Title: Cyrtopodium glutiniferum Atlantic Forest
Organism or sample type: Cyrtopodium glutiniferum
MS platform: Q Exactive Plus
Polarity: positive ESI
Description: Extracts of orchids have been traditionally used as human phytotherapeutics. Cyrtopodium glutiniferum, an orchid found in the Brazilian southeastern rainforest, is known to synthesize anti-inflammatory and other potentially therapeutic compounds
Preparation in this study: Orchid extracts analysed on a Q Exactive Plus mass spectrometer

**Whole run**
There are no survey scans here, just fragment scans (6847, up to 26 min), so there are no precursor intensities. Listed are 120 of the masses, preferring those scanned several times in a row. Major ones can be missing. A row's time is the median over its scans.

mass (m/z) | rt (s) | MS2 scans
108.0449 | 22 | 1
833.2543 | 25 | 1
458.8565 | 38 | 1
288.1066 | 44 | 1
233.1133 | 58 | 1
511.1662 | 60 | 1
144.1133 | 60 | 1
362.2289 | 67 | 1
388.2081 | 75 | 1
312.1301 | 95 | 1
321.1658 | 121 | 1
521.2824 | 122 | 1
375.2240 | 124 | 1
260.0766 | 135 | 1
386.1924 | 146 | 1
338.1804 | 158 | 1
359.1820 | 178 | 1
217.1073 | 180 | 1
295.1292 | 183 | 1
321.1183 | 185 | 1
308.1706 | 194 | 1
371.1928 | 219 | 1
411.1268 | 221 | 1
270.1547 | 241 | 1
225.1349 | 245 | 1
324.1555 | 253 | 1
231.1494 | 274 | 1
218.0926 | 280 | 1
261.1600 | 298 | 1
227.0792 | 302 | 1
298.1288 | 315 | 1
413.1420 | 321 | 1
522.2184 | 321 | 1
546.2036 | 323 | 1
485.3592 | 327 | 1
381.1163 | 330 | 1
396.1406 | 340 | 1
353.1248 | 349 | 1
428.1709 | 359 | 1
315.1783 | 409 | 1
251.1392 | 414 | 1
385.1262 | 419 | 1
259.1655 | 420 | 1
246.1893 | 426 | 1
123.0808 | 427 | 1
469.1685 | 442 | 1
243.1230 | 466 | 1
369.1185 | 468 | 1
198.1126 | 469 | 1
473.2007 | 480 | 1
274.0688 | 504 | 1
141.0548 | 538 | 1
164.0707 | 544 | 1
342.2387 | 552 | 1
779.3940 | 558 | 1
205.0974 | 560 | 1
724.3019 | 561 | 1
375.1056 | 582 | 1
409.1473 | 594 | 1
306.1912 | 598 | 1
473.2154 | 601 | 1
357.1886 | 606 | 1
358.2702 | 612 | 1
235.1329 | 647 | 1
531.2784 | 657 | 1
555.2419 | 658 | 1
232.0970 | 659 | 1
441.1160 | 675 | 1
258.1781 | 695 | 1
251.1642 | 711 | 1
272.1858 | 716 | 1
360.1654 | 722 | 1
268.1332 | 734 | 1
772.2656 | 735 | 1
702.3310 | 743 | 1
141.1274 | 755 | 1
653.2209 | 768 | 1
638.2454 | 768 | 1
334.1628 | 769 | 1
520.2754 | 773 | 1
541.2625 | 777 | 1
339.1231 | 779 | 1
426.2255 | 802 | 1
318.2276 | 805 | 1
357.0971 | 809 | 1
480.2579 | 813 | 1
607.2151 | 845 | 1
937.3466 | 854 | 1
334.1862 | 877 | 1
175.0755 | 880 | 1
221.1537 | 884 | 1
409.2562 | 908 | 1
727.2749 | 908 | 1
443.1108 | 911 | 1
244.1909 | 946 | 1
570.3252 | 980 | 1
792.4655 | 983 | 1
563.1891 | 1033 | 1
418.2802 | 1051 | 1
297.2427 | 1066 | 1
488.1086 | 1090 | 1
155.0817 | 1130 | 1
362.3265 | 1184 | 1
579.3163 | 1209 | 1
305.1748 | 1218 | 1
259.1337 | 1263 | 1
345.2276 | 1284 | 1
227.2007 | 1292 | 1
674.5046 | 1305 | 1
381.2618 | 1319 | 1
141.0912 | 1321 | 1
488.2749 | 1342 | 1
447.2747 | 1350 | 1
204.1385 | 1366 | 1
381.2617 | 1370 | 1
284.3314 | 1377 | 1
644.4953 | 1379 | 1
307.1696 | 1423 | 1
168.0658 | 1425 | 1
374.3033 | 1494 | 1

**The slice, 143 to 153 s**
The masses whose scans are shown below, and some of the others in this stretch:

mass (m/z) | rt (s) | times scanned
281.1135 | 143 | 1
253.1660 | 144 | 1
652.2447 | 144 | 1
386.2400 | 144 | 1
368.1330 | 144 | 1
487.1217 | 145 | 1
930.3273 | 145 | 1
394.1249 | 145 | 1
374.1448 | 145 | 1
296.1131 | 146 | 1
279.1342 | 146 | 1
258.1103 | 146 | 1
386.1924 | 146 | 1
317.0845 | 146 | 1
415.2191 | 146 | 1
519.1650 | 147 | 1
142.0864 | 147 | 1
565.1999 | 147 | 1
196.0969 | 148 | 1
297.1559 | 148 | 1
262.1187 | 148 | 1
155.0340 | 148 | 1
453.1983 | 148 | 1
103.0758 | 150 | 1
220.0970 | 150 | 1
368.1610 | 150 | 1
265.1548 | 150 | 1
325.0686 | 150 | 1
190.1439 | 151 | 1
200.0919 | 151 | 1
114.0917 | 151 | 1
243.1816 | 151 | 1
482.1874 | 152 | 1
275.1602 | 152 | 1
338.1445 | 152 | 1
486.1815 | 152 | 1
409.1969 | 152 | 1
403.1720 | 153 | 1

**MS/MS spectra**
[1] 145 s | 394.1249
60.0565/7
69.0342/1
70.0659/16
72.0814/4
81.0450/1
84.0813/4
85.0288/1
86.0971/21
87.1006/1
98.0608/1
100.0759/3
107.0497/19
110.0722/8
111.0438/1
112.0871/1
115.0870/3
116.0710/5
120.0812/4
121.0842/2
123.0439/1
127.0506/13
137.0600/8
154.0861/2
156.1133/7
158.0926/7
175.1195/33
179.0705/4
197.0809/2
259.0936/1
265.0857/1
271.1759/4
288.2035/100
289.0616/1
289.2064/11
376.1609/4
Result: By mass alone: 158.0926 C6H12N3O2+, 127.0506 C5H7N2O2+, 116.0710 C5H10NO2+, 110.0722 C5H8N3+, 107.0497 C7H7O+, 86.0971 C5H12N+, 70.0659 C4H8N+. Often a marker: 86.0971 (leucine or isoleucine immonium), 70.0659 (proline immonium); isomers are possible.

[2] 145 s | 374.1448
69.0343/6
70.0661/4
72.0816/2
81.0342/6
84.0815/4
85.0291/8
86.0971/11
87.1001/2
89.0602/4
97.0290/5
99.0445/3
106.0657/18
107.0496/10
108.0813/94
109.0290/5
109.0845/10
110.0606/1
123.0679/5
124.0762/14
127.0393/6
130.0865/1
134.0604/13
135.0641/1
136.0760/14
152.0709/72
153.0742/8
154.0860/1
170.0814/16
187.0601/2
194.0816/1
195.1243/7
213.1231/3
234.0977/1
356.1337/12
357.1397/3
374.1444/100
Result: Ion formula C16H24NO9+; adduct and structure open. Likely class: Pyridines and derivatives.
Peak assignments: m/z 69.0343 C4H5O+ | m/z 70.0661 C4H8N+ | m/z 81.0342 C5H5O+ | m/z 85.0291 C4H5O2+ | m/z 86.0971 C5H12N+ | m/z 97.0290 C5H5O2+ | m/z 106.0657 C7H8N+ | m/z 107.0496 C7H7O+ | m/z 108.0813 C7H10N+ | m/z 109.0290 C6H5O2+ | m/z 124.0762 C7H10NO+ | m/z 127.0393 C6H7O3+ | m/z 134.0604 C8H8NO+ | m/z 136.0760 C8H10NO+ | m/z 152.0709 C8H10NO2+ | m/z 170.0814 C8H12NO3+ | m/z 195.1243 C8H19O5+ | m/z 374.1444 precursor

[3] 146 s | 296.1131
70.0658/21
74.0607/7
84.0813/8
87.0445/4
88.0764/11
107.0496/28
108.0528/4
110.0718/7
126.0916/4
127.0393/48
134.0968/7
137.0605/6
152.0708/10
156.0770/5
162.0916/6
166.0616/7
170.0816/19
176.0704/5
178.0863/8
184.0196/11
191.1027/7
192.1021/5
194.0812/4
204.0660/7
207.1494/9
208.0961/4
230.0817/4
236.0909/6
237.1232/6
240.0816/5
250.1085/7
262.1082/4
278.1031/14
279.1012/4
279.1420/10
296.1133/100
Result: Ion formula C14H18NO6+; adduct and structure open.
Peak assignments: m/z 70.0658 C4H8N+ | m/z 74.0607 C3H8NO+ | m/z 84.0813 C5H10N+ | m/z 87.0445 C4H7O2+ | m/z 88.0764 C4H10NO+ | m/z 107.0496 C7H7O+ | m/z 126.0916 C7H12NO+ | m/z 127.0393 C6H7O3+ | m/z 134.0968 C9H12N+ | m/z 137.0605 C8H9O2+ | m/z 152.0708 C8H10NO2+ | m/z 162.0916 C10H12NO+ | m/z 170.0816 C8H12NO3+ | m/z 176.0704 C10H10NO2+ | m/z 178.0863 C10H12NO2+ | m/z 192.1021 C11H14NO2+ | m/z 194.0812 C10H12NO3+ | m/z 204.0660 C11H10NO3+ | m/z 230.0817 C13H12NO3+ | m/z 250.1085 C13H16NO4+ | m/z 278.1031 C14H16NO5+ | m/z 296.1133 precursor

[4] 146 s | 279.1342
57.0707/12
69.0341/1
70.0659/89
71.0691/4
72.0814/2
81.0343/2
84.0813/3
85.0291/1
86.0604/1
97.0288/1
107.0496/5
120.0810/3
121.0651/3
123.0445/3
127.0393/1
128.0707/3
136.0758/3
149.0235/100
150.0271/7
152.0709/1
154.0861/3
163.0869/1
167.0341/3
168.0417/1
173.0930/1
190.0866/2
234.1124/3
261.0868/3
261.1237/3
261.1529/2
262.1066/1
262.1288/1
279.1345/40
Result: C14H19N2O4+; most likely C14H18N2O4 as [M+H]+. No structure assigned. Likely class: Carboxylic acids and derivatives.
Candidates for C14H18N2O4 [M+H]+, with the chance of each: prolyltyrosine, O=C(O)C(Cc1ccc(O)cc1)NC(=O)C1CCCN1 (49%) | O=CN(C1CCCN1)C(Cc1ccc(O)cc1)C(=O)O (3%) | none of these (48%)
Peak assignments: m/z 57.0707 C4H9+ | m/z 70.0659 C4H8N+ | m/z 107.0496 C7H7O+ | m/z 149.0235 C8H5O3+ | m/z 279.1345 precursor

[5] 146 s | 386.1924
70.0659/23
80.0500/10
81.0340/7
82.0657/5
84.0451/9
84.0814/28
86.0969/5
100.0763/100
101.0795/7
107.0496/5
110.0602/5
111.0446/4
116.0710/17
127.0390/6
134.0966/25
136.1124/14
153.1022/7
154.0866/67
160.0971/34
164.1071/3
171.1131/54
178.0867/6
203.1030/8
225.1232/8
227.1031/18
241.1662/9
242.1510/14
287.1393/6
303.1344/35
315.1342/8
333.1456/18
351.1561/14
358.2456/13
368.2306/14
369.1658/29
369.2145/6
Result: Ion formula probably C17H28N3O7+.
Peak assignments: m/z 70.0659 C4H8N+ | m/z 80.0500 C5H6N+ | m/z 81.0340 C5H5O+ | m/z 82.0657 C5H8N+ | m/z 84.0451 C4H6NO+ | m/z 84.0814 C5H10N+ | m/z 86.0969 C5H12N+ | m/z 100.0763 C5H10NO+ | m/z 107.0496 C7H7O+ | m/z 110.0602 C6H8NO+ | m/z 111.0446 C6H7O2+ | m/z 116.0710 C5H10NO2+ | m/z 127.0390 C6H7O3+ | m/z 134.0966 C9H12N+ | m/z 136.1124 C9H14N+ | m/z 153.1022 C8H13N2O+ | m/z 154.0866 C8H12NO2+ | m/z 160.0971 C7H14NO3+ | m/z 171.1131 C8H15N2O2+ | m/z 178.0867 C10H12NO2+ | m/z 203.1030 C8H15N2O4+ | m/z 227.1031 C10H15N2O4+ | m/z 242.1510 C11H20N3O3+ | m/z 287.1393 C16H19N2O3+ | m/z 303.1344 C16H19N2O4+ | m/z 333.1456 C17H21N2O5+ | m/z 351.1561 C17H23N2O6+

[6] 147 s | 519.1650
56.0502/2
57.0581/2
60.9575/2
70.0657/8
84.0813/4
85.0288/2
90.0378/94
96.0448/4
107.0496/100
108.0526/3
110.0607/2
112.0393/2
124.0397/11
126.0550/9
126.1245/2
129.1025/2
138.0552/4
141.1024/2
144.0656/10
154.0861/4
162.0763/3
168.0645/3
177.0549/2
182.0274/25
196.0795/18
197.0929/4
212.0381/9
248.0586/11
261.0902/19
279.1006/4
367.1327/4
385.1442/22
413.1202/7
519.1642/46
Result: By mass alone: 124.0397 C6H6NO2+, 107.0496 C7H7O+, 70.0657 C4H8N+.

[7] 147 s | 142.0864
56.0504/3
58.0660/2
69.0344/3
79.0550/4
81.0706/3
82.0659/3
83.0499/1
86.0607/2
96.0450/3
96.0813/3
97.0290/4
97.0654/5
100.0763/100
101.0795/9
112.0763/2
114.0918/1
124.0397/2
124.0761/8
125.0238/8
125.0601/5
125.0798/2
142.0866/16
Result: Ion formula C7H12NO2+; adduct and structure open.
Peak assignments: m/z 97.0654 C6H9O+ | m/z 100.0763 C5H10NO+ | m/z 124.0761 C7H10NO+ | m/z 125.0601 C7H9O2+ | m/z 142.0866 precursor

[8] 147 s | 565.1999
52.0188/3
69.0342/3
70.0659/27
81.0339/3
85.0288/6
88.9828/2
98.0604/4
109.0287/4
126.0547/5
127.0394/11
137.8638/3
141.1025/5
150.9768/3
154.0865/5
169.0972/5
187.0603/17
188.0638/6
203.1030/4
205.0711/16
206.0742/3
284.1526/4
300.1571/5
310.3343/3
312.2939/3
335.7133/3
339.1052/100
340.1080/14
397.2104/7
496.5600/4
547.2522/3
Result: By mass alone: 127.0394 C6H7O3+, 85.0288 C4H5O2+.

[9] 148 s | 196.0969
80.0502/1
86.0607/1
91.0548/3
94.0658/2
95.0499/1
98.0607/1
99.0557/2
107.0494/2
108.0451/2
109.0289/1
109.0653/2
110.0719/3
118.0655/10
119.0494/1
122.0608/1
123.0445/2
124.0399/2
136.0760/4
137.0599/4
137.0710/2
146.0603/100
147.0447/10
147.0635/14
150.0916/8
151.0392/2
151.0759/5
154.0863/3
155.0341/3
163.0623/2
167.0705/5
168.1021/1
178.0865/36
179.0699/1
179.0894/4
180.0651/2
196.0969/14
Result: C10H14NO3+; most likely C10H13NO3 as [M+H]+. No structure assigned.
Peak assignments: m/z 118.0655 C8H8N+ | m/z 136.0760 C8H10NO+ | m/z 137.0599 C8H9O2+ | m/z 146.0603 C9H8NO+ | m/z 147.0447 C9H7O2+ | m/z 150.0916 C9H12NO+ | m/z 151.0759 C9H11O2+ | m/z 167.0705 C9H11O3+ | m/z 178.0865 C10H12NO2+ | m/z 196.0969 precursor

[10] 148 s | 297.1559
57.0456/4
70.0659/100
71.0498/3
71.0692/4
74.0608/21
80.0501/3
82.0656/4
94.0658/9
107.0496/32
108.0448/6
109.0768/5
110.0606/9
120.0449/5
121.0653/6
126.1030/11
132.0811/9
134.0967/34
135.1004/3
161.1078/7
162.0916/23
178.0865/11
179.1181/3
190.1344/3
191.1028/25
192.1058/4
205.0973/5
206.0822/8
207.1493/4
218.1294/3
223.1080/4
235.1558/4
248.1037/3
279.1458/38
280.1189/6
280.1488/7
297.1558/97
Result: Ion formula probably C13H21N4O4+.
Candidates for C13H20N4O4 [M+H]+, with the chance of each: CNC(=N)NCCCC(C(=O)O)n1c(C=O)ccc1CO (in silico) (13%) | none of these (87%)
Peak assignments: m/z 57.0456 C2H5N2+ | m/z 70.0659 C4H8N+ | m/z 74.0608 C3H8NO+ | m/z 94.0658 C6H8N+ | m/z 107.0496 C7H7O+ | m/z 108.0448 C6H6NO+ | m/z 109.0768 C6H9N2+ | m/z 110.0606 C6H8NO+ | m/z 120.0449 C7H6NO+ | m/z 121.0653 C8H9O+ | m/z 126.1030 C6H12N3+ | m/z 132.0811 C9H10N+ | m/z 134.0967 C9H12N+ | m/z 161.1078 C10H13N2+ | m/z 162.0916 C10H12NO+ | m/z 178.0865 C10H12NO2+ | m/z 191.1028 C7H15N2O4+ | m/z 205.0973 C11H13N2O2+ | m/z 206.0822 C11H12NO3+ | m/z 279.1458 C13H19N4O3+ | m/z 297.1558 precursor

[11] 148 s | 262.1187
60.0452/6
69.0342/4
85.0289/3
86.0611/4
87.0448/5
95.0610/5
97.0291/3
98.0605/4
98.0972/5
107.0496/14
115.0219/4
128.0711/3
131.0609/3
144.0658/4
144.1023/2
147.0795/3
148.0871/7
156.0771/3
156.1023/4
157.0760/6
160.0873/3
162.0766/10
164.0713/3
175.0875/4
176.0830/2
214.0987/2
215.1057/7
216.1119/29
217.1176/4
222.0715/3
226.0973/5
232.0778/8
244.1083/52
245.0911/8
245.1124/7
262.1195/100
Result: C13H16N3O3+; most likely C13H15N3O3 as [M+H]+. No structure assigned.
Candidates for C13H15N3O3 [M+H]+, with the chance of each: O=C(O)C(Cc1cnc[nH]1)NCc1ccccc1O (10%) | O=C(O)C(Cc1cnc[nH]1)NCc1ccc(O)cc1 (3%) | none of these (87%)
Peak assignments: m/z 60.0452 C2H6NO+ | m/z 69.0342 C4H5O+ | m/z 85.0289 C4H5O2+ | m/z 86.0611 C4H8NO+ | m/z 87.0448 C4H7O2+ | m/z 95.0610 C5H7N2+ | m/z 97.0291 C5H5O2+ | m/z 98.0605 C5H8NO+ | m/z 98.0972 C6H12N+ | m/z 107.0496 C7H7O+ | m/z 128.0711 C6H10NO2+ | m/z 131.0609 C8H7N2+ | m/z 144.0658 C6H10NO3+ | m/z 148.0871 C8H10N3+ | m/z 156.0771 C6H10N3O2+ | m/z 157.0760 C10H9N2+ | m/z 160.0873 C9H10N3+ | m/z 164.0713 C9H10NO2+ | m/z 175.0875 C10H11N2O+ | m/z 176.0830 C9H10N3O+ | m/z 214.0987 C12H12N3O+ | m/z 215.1057 C12H13N3O+• | m/z 244.1083 C13H14N3O2+ | m/z 262.1195 precursor

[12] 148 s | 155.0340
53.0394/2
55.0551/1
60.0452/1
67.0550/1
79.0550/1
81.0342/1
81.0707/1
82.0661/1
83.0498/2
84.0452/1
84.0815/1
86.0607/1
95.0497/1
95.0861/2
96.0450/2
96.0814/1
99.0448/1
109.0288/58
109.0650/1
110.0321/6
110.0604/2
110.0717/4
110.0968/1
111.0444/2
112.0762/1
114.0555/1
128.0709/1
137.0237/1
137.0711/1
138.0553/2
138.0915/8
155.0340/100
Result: C7H7O4+; most likely C7H6O4 as [M+H]+. No structure assigned.
Peak assignments: m/z 109.0288 C6H5O2+ | m/z 155.0340 precursor

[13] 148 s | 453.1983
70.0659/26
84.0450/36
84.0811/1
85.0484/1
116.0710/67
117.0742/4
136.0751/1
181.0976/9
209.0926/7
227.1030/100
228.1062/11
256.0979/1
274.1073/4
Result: Ion formula C20H29N4O8+; adduct and structure open.
Peak assignments: m/z 70.0659 C4H8N+ | m/z 84.0450 C4H6NO+ | m/z 116.0710 C5H10NO2+ | m/z 181.0976 C9H13N2O2+ | m/z 209.0926 C10H13N2O3+ | m/z 227.1030 C10H15N2O4+

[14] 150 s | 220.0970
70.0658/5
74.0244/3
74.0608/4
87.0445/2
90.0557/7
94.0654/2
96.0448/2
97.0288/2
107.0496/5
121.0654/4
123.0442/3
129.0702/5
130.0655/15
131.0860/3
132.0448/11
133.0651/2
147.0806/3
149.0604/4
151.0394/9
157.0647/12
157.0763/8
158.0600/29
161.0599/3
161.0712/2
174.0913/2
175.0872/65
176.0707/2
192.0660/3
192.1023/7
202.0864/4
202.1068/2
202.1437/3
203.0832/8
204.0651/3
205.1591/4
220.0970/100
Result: Ion formula probably C12H14NO3+.
Peak assignments: m/z 70.0658 C4H8N+ | m/z 74.0244 C2H4NO2+ | m/z 74.0608 C3H8NO+ | m/z 90.0557 C3H8NO2+ | m/z 107.0496 C7H7O+ | m/z 121.0654 C8H9O+ | m/z 129.0702 C10H9+ | m/z 130.0655 C9H8N+ | m/z 131.0860 C10H11+ | m/z 132.0448 C8H6NO+ | m/z 147.0806 C10H11O+ | m/z 149.0604 C9H9O2+ | m/z 151.0394 C8H7O3+ | m/z 157.0647 C11H9O+ | m/z 158.0600 C10H8NO+ | m/z 161.0599 C10H9O2+ | m/z 192.0660 C10H10NO3+ | m/z 192.1023 C11H14NO2+ | m/z 202.0864 C12H12NO2+ | m/z 220.0970 precursor

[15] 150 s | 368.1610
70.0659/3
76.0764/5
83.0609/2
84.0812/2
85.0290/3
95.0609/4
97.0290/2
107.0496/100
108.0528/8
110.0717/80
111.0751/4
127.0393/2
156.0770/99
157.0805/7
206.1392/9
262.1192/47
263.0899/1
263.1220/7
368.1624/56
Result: C20H22N3O4+ fits the precursor's mass; [M+H]+ of C20H21N3O4. Structure not assigned.
Peak assignments: m/z 76.0764 C3H10NO+ | m/z 107.0496 C7H7O+ | m/z 110.0717 C5H8N3+ | m/z 156.0770 C6H10N3O2+ | m/z 262.1192 C13H16N3O3+ | m/z 368.1624 precursor

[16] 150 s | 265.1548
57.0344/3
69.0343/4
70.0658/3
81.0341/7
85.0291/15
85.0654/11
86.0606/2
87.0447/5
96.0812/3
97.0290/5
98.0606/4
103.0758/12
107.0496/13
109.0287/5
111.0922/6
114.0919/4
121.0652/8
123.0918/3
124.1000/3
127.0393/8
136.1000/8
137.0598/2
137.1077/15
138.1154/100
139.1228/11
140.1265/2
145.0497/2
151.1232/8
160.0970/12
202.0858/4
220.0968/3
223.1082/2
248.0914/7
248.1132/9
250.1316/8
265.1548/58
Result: Ion formula probably C14H21N2O3+. Another ion of the same compound would help confirm this.
Peak assignments: m/z 69.0343 C4H5O+ | m/z 81.0341 C5H5O+ | m/z 85.0291 C4H5O2+ | m/z 85.0654 C5H9O+ | m/z 87.0447 C4H7O2+ | m/z 97.0290 C5H5O2+ | m/z 103.0758 C5H11O2+ | m/z 107.0496 C7H7O+ | m/z 109.0287 C6H5O2+ | m/z 111.0922 C6H11N2+ | m/z 114.0919 C6H12NO+ | m/z 121.0652 C8H9O+ | m/z 127.0393 C6H7O3+ | m/z 137.1077 C8H13N2+ | m/z 139.1228 C8H15N2+ | m/z 151.1232 C9H15N2+ | m/z 160.0970 C7H14NO3+ | m/z 265.1548 precursor

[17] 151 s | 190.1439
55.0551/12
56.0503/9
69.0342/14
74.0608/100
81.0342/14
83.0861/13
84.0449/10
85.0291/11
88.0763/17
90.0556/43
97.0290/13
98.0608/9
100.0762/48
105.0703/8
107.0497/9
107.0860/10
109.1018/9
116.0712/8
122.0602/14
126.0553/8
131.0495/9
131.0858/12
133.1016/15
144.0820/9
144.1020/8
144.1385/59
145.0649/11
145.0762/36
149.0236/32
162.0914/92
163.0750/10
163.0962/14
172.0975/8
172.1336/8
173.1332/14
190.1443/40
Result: C9H20NO3+; most likely C9H19NO3 as [M+H]+. No structure assigned. Likely class: Carboxylic acids and derivatives.
Peak assignments: m/z 55.0551 C4H7+ | m/z 56.0503 C3H6N+ | m/z 69.0342 C4H5O+ | m/z 74.0608 C3H8NO+ | m/z 81.0342 C5H5O+ | m/z 83.0861 C6H11+ | m/z 84.0449 C4H6NO+ | m/z 85.0291 C4H5O2+ | m/z 88.0763 C4H10NO+ | m/z 90.0556 C3H8NO2+ | m/z 97.0290 C5H5O2+ | m/z 98.0608 C5H8NO+ | m/z 100.0762 C5H10NO+ | m/z 105.0703 C8H9+ | m/z 107.0860 C8H11+ | m/z 109.1018 C8H13+ | m/z 116.0712 C5H10NO2+ | m/z 144.1020 C7H14NO2+ | m/z 144.1385 C8H18NO+ | m/z 172.1336 C9H18NO2+ | m/z 190.1443 precursor

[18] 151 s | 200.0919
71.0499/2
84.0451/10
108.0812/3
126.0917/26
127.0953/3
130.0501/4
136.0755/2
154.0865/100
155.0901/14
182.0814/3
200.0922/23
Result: Ion formula C9H14NO4+; adduct and structure open.
Peak assignments: m/z 84.0451 C4H6NO+ | m/z 126.0917 C7H12NO+ | m/z 130.0501 C5H8NO3+ | m/z 154.0865 C8H12NO2+ | m/z 200.0922 precursor

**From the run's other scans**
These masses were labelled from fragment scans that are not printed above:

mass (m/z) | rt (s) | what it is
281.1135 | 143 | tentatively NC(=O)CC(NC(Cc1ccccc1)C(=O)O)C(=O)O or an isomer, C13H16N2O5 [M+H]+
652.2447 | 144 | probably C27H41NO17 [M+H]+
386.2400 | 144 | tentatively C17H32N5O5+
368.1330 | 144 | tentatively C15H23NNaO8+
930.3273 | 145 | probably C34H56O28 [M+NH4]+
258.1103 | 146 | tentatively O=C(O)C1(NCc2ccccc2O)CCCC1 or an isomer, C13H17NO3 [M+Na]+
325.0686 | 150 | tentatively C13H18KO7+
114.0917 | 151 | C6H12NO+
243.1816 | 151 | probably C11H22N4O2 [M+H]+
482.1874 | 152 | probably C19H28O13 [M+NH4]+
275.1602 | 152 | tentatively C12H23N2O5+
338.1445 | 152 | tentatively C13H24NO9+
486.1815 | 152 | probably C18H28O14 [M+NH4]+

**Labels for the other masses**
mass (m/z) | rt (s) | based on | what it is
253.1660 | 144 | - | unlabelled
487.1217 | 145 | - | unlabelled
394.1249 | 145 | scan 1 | unlabelled
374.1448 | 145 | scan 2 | C16H24NO9+
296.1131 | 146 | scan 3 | C14H18NO6+
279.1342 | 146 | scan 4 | probably C14H18N2O4 [M+H]+
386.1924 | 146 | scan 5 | tentatively C17H28N3O7+
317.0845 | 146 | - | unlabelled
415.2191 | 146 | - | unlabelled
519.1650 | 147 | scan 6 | unlabelled
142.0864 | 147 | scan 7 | C7H12NO2+
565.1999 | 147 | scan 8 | unlabelled
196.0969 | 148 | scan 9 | probably C10H13NO3 [M+H]+
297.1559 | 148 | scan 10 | tentatively C13H21N4O4+
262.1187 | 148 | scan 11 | probably C13H15N3O3 [M+H]+
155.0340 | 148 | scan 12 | probably C7H6O4 [M+H]+
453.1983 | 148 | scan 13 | C20H29N4O8+
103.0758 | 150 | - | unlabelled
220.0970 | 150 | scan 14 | tentatively C12H14NO3+
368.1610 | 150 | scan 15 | probably C20H21N3O4 [M+H]+
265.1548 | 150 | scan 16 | tentatively C14H21N2O3+
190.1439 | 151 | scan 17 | probably C9H19NO3 [M+H]+
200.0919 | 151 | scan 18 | C9H14NO4+
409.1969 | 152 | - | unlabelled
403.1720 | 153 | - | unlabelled